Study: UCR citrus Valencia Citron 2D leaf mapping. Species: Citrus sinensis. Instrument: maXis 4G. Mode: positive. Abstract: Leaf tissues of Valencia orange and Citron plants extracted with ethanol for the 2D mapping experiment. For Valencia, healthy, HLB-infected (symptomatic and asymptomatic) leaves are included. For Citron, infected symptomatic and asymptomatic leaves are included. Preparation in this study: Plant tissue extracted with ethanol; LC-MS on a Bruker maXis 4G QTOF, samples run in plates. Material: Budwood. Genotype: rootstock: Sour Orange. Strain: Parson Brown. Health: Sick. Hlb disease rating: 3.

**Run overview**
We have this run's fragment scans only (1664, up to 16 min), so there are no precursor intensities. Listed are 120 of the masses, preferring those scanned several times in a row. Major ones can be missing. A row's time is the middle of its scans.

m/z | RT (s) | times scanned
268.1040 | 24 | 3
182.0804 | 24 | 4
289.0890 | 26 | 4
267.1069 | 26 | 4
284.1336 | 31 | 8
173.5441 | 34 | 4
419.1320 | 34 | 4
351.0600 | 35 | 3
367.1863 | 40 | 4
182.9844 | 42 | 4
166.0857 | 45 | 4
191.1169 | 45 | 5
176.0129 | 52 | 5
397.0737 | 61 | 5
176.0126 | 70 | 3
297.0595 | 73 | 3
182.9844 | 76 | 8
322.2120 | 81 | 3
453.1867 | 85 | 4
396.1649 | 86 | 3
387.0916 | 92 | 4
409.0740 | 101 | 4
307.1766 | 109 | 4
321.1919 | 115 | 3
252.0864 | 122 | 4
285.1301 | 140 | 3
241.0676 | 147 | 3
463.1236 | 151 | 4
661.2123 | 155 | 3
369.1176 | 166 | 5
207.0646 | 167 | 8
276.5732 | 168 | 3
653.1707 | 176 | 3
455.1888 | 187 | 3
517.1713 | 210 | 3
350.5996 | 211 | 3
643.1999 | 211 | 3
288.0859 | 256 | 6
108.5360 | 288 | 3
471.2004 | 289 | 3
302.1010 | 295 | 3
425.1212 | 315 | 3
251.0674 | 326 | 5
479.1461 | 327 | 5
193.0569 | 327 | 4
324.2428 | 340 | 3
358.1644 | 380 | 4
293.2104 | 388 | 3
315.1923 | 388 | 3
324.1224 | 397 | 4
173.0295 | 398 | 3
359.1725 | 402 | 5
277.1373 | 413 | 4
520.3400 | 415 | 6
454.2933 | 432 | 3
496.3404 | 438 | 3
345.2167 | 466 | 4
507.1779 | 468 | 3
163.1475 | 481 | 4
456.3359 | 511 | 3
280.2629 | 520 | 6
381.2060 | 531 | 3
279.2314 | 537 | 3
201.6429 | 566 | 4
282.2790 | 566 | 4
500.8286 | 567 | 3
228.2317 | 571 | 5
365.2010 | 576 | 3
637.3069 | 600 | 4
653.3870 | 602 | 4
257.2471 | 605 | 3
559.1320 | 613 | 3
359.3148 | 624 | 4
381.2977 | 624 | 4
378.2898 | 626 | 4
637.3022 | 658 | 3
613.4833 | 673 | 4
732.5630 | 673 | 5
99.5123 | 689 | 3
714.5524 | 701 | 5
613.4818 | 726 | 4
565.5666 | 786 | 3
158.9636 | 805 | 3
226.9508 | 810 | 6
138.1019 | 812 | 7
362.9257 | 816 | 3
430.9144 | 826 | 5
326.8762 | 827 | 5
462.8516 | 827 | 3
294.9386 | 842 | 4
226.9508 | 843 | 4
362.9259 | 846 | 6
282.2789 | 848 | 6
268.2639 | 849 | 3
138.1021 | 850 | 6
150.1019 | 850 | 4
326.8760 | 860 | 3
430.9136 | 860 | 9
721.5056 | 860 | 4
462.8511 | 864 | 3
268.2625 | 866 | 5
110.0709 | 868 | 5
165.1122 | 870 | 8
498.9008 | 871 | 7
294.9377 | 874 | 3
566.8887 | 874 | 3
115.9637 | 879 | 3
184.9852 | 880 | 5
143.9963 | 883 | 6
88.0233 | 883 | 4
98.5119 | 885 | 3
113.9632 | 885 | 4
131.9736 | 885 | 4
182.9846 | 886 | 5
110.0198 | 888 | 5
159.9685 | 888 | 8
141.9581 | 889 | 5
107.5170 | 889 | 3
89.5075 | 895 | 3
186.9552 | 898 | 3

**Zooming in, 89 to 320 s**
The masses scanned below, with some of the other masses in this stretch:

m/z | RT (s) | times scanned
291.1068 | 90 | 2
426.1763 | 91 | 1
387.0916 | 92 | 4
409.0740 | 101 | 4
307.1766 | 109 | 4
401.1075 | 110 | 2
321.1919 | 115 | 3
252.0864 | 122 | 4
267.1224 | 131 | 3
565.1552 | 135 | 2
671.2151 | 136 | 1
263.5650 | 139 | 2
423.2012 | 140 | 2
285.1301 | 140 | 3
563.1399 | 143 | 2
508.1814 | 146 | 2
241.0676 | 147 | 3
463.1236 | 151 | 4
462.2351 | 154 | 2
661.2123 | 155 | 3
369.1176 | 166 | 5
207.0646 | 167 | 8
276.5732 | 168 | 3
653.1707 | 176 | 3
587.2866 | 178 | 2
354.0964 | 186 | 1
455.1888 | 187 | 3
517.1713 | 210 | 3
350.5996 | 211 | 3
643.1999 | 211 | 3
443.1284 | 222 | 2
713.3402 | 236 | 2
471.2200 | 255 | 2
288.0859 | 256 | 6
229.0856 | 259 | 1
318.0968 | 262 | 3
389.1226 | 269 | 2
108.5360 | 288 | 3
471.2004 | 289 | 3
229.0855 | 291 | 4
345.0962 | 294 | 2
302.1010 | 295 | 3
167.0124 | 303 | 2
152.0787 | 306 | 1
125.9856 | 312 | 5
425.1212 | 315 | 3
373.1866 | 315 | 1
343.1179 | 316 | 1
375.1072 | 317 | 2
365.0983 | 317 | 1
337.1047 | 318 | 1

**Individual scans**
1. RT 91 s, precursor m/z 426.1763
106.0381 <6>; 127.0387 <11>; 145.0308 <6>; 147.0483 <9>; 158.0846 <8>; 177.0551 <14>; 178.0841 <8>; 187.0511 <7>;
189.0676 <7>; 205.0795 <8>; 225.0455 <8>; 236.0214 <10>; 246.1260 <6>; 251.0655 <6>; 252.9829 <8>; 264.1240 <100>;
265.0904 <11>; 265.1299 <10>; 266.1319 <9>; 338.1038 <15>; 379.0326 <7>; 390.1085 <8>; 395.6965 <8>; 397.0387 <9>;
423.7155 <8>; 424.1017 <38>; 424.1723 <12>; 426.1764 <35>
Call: Likely formula C20H27NO9 ([M+H]+, ion C20H28NO9+). This scan alone may not settle the call. Confidence 0.81.
Peak assignments:
127.0387: C6H7O3+
177.0551: C10H9O3+
246.1260: C18H16N+
264.1240: C14H18NO4+
265.0904: C10H17O8+
338.1038: C19H16NO5+
426.1764: precursor

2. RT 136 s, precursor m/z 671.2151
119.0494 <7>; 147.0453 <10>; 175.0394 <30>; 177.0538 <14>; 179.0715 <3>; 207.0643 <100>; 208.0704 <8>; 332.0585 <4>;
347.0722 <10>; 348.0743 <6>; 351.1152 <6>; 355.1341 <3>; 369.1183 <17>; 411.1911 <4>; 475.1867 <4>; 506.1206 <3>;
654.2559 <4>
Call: Best ion formula, uncertain: C30H39O17+. This scan alone may not settle the call. Confidence 0.73.
Peak assignments:
119.0494: C8H7O+
147.0453: C9H7O2+
175.0394: C10H7O3+
177.0538: C10H9O3+
207.0643: C11H11O4+
369.1183: C17H21O9+

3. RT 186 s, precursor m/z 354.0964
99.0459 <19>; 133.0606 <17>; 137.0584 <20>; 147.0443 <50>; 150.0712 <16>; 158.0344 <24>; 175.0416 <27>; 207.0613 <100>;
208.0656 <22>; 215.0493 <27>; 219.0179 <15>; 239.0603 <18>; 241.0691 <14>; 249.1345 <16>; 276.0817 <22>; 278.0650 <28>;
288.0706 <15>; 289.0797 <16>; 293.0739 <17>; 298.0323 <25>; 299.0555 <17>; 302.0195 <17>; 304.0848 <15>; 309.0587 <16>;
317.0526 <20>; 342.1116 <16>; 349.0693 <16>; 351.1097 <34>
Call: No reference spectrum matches. No confident formula. Mass differences fit C4H8 to 298.0323.

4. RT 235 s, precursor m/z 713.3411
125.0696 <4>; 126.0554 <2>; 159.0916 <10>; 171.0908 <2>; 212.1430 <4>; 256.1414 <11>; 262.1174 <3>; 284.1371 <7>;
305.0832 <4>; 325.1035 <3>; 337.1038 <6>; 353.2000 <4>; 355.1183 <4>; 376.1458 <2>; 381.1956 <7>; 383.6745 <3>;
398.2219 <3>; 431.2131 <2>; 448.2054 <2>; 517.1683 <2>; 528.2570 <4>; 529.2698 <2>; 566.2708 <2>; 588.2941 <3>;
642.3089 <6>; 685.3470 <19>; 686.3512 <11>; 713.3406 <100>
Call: Likely formula C37H44N8O7 ([M+H]+, ion C37H45N8O7+). Confidence 0.94. Likely class: Carboxylic acids and derivatives.
Chance of each structure for C37H44N8O7 [M+H]+:
0.21 CC1NC(=O)CNC(=O)CNC(=O)C(Cc2ccccc2)NC(=O)C(Cc2c[nH]c3ccccc23)NC(=O)C2CCCN2C(=O)C2CCCN2C1=O (in silico)
0.79 other
Peak assignments:
126.0554: C6H8NO2+
159.0916: C10H11N2+
171.0908: C11H11N2+
212.1430: C15H18N+
256.1414: C10H18N5O3+
262.1174: C13H16N3O3+
376.1458: C25H18N3O+
517.1683: C27H25N4O7+
685.3470: C36H45N8O6+ loss of CO
713.3406: precursor

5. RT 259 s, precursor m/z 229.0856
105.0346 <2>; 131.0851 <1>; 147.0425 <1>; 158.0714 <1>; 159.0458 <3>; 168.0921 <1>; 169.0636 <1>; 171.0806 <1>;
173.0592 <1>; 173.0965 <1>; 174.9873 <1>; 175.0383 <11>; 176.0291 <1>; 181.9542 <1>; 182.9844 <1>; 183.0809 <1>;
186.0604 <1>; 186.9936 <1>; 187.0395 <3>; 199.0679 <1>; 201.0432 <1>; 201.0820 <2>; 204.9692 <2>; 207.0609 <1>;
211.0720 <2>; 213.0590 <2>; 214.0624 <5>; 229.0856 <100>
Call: Composition C14H13O3+; not identified further. Confidence 0.99.
Chance of each structure:
0.24 Seselin, CC1(C)C=Cc2c(ccc3ccc(=O)oc23)O1 as [M+H]+
0.06 2,2-dimethylpyrano[2,3-b]chromen-5-one, CC1(C)C=Cc2c(oc3ccccc3c2=O)O1 as [M+H]+
0.05 Marmesin, CC(C)(O)C1Cc2cc3ccc(=O)oc3cc2O1 as [M+H-H2O]+
0.65 other
Peak assignments:
105.0346: C7H5O+
131.0851: C10H11+ loss of C4H2O3
147.0425: C9H7O2+ loss of C5H6O
169.0636: C12H9O+ loss of C2H4O2
171.0806: C12H11O+ loss of C2H2O2
173.0592: C11H9O2+ loss of C3H4O
173.0965: C12H13O+ loss of C2O2
175.0383: C10H7O3+ loss of C4H6
183.0809: C13H11O+ loss of CH2O2
187.0395: C11H7O3+ loss of C3H6
229.0856: precursor

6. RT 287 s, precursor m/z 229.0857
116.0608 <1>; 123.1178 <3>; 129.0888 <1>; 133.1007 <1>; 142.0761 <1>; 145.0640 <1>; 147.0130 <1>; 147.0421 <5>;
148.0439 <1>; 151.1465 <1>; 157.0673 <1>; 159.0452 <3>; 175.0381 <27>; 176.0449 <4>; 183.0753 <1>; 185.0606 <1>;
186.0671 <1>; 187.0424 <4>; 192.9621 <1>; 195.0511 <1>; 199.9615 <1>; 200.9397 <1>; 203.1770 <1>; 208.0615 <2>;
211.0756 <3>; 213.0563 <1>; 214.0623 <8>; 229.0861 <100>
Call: Likely formula C14H12O3 ([M+H]+, ion C14H13O3+). Confidence 0.92.
Chance of each structure for C14H12O3 [M+H]+:
0.18 Seselin, CC1(C)C=Cc2c(ccc3ccc(=O)oc23)O1
0.11 Xanthyletin, CC1(C)C=Cc2cc3ccc(=O)oc3cc2O1
0.71 other
Peak assignments:
145.0640: C10H9O+ loss of C4H4O2
159.0452: C10H7O2+ loss of C4H6O
175.0381: C10H7O3+ loss of C4H6
185.0606: C12H9O2+ loss of C2H4O
211.0756: C14H11O2+ loss of H2O
213.0563: C13H9O3+ loss of CH4
229.0861: precursor

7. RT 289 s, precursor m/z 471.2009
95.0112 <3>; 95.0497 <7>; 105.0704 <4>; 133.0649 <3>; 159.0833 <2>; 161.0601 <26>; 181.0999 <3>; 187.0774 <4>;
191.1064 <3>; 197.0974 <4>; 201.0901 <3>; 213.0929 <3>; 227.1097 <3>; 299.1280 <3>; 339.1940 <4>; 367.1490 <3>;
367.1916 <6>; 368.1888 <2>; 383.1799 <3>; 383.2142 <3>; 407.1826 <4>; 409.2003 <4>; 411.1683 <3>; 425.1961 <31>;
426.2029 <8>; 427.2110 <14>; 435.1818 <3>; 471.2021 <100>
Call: Level 3: C26H30O8 | [M+H]+ | Limonin or isomer | CC1(C)OC2CC(=O)OCC23C1CC(=O)C1(C)C3CCC2(C)C(c3ccoc3)OC(=O)C3OC321. Belongs to Prenol lipids.
Peak assignments:
95.0112: C5H3O2+
95.0497: C6H7O+
105.0704: C8H9+
133.0649: C9H9O+
161.0601: C10H9O2+
197.0974: C14H13O+
201.0901: C13H13O2+
339.1940: C22H27O3+
367.1916: C23H27O4+
407.1826: C25H27O5+ loss of CH2O2 + H2O
409.2003: C25H29O5+ loss of CH2O3
425.1961: C25H29O6+ loss of CH2O2
427.2110: C25H31O6+ loss of CO2
435.1818: C26H27O6+ loss of 2 H2O
471.2021: precursor

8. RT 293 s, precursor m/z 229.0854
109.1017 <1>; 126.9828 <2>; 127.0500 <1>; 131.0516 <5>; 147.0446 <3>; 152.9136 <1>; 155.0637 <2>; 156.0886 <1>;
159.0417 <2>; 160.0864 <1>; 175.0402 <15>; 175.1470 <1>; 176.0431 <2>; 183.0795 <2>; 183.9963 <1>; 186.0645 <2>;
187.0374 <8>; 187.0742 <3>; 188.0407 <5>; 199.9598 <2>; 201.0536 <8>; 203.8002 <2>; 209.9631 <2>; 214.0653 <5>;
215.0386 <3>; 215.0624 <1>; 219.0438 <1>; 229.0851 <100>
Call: Composition C14H13O3+; not identified further. Confidence 0.95. Likely class: Coumarins and derivatives.
Peak assignments:
147.0446: C9H7O2+ loss of C5H6O
175.0402: C10H7O3+ loss of C4H6
183.0795: C13H11O+ loss of CH2O2
187.0374: C11H7O3+ loss of C3H6
187.0742: C12H11O2+ loss of C2H2O
201.0536: C12H9O3+ loss of C2H4
229.0851: precursor

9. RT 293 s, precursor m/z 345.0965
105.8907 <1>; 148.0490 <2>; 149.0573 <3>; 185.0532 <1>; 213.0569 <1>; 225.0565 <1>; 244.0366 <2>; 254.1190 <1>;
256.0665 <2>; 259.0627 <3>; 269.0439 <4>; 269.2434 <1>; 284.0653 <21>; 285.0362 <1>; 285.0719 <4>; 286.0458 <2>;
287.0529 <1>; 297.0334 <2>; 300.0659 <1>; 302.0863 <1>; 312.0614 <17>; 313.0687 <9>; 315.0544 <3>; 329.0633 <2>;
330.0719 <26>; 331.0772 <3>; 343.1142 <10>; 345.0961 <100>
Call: Composition C18H17O7+; not identified further. Confidence 1.00. Likely class: Flavonoids.
Peak assignments:
225.0565: C14H9O3+
269.0439: C15H9O5+ loss of C3H8O2
287.0529: C15H11O6+ loss of C3H6O
313.0687: C17H13O6+ loss of CH4O
329.0633: C17H13O7+ loss of CH4
345.0961: precursor

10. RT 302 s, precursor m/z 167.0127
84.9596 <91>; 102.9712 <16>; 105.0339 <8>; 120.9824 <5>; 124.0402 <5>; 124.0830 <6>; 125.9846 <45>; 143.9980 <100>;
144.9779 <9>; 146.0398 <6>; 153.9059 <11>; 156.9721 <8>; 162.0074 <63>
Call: Reads as inorganic or metal-containing ion. Confidence 0.80.

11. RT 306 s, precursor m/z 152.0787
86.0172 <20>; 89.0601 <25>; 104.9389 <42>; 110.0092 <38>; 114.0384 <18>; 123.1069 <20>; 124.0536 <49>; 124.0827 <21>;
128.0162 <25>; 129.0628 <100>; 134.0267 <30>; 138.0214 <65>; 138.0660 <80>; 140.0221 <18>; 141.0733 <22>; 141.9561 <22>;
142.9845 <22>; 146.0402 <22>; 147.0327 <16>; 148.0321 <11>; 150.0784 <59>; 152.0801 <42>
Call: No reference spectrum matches. No confident formula. Mass differences fit CO to 124.0827.

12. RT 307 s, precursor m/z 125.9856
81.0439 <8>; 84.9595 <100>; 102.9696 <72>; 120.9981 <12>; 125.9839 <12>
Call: Probably not a sample metabolite as such: calcium adduct ion, CaC3H4NO2+. This scan alone may not settle the call. Confidence 0.88.

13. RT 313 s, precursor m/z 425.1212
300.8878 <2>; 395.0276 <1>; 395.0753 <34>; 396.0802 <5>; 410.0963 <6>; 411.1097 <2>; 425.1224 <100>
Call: Likely formula C21H22O8 ([M+Na]+, ion C21H22NaO8+). This scan alone may not settle the call. Confidence 0.82.
Peak assignments:
395.0753: C19H16NaO8+ loss of C2H6
425.1224: precursor

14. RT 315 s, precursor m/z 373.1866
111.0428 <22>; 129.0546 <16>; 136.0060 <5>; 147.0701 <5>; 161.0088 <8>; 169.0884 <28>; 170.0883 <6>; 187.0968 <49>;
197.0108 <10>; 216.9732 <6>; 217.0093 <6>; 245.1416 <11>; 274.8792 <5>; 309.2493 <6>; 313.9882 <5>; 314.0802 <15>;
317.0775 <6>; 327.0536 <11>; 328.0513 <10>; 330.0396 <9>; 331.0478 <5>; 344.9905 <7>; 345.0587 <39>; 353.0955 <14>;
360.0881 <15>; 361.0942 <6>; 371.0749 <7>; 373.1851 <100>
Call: Composition C18H29O8+; not identified further. This scan alone may not settle the call.

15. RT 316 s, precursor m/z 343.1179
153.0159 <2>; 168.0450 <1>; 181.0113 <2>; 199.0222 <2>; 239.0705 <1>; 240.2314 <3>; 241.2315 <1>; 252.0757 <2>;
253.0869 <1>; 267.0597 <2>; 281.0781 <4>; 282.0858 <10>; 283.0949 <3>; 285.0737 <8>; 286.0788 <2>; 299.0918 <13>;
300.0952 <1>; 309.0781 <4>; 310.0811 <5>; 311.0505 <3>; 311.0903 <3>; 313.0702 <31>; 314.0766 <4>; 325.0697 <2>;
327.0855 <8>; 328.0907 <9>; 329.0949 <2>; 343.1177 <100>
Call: Tentative: Scutellarein tetramethyl ether (C19H18O6, [M+H]+), COc1ccc(-c2cc(=O)c3c(OC)c(OC)c(OC)cc3o2)cc1, or a close isomer. (Phenylpropanoids and polyketides / Flavonoids).
Peak assignments:
181.0113: C8H5O5+
199.0222: C8H7O6+
239.0705: C15H11O3+
253.0869: C16H13O3+ loss of C3H6O3
281.0781: C17H13O4+ loss of C2H6O2
283.0949: C17H15O4+ loss of C2H4O2
285.0737: C16H13O5+ loss of C3H6O
299.0918: C17H15O5+ loss of C2H4O
309.0781: C18H13O5+
311.0903: C18H15O5+ loss of CH4O
313.0702: C17H13O6+ loss of C2H6
327.0855: C18H15O6+ loss of CH4
343.1177: precursor

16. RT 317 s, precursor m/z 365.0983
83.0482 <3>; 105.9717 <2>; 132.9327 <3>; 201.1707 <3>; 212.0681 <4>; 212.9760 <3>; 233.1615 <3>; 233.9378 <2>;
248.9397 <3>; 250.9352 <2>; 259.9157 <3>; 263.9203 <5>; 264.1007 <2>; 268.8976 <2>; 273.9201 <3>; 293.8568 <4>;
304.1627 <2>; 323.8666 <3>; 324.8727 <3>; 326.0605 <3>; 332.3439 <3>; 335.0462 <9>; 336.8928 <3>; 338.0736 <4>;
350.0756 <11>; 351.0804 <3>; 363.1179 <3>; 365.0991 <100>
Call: Elutes with scan 15, and together they fit one molecule, C19H18O6, as [M+H]+ there and [M+Na]+ here. That would make the ion C19H18NaO6+.

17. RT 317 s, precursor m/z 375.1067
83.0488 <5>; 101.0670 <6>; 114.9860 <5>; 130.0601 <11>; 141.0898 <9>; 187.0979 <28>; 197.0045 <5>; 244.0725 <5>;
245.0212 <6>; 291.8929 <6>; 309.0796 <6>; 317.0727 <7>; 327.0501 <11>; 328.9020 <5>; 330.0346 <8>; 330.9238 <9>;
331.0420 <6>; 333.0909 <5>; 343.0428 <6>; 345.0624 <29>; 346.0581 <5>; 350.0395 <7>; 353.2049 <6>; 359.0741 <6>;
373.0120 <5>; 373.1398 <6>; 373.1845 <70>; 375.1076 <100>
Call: Best ion formula, uncertain: C19H19O8+.

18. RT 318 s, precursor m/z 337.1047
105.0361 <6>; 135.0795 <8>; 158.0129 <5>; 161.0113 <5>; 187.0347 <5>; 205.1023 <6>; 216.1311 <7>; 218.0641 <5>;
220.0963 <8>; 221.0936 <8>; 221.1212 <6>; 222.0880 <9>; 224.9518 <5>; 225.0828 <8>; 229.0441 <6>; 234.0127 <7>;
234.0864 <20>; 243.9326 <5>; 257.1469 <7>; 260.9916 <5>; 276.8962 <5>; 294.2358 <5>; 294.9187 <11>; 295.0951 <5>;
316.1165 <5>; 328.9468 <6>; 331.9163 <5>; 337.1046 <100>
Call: Composition C18H18NaO5+; not identified further. This ion alone may not settle the call.

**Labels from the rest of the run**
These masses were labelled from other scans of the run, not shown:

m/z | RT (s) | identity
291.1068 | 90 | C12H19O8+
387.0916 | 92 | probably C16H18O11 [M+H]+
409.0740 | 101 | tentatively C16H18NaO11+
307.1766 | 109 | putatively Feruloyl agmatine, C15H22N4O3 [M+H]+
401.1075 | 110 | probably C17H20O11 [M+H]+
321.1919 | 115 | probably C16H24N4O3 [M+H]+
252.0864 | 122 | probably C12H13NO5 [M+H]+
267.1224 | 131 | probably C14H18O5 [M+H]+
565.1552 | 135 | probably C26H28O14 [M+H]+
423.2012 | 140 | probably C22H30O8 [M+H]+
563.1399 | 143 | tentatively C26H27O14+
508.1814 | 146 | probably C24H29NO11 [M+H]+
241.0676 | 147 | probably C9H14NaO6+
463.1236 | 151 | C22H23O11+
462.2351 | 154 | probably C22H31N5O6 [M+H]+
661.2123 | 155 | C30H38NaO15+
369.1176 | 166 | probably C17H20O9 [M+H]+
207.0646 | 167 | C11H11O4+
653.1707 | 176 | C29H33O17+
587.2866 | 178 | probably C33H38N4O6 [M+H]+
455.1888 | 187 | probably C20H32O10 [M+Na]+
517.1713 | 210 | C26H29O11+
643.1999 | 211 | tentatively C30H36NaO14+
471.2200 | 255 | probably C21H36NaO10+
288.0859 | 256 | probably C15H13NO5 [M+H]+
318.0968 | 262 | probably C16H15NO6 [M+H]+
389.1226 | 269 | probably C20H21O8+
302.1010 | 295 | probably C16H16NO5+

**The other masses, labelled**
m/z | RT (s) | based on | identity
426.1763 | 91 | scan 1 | probably C20H27NO9 [M+H]+
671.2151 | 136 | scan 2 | tentatively C30H39O17+
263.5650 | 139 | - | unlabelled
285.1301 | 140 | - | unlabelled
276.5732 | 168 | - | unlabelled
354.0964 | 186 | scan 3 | unlabelled
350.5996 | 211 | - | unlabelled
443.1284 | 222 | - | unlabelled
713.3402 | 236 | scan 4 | probably C37H44N8O7 [M+H]+
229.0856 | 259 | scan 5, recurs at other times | C14H13O3+ (perhaps background, or a peak's tail)
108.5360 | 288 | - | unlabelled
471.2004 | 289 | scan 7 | tentatively Limonin or an isomer, C26H30O8 [M+H]+
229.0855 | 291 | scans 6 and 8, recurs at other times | probably C14H12O3 [M+H]+ (perhaps background, or a peak's tail)
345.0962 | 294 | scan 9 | C18H17O7+
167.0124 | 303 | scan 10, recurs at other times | probably an inorganic or metal-containing ion (perhaps background, or a peak's tail)
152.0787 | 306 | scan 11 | unlabelled
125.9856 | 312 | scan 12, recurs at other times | probably a calcium adduct ion (perhaps background, or a peak's tail)
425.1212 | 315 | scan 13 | probably C21H22O8 [M+Na]+
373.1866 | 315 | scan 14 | probably C18H29O8+
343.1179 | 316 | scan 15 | tentatively Scutellarein tetramethyl ether or an isomer, C19H18O6 [M+H]+
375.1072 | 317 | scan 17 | tentatively C19H19O8+
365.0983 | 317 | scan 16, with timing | probably [M+Na]+ of the molecule that gives 343.1179 (tentatively Scutellarein tetramethyl ether or an isomer)
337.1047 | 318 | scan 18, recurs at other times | probably C18H18NaO5+ (perhaps background, or a peak's tail)

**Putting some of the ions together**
- At 316 s, 2 masses probably come from one molecule, tentatively Scutellarein tetramethyl ether or an isomer (C19H18O6): 343.1179 [M+H]+ and 365.0983 [M+Na]+.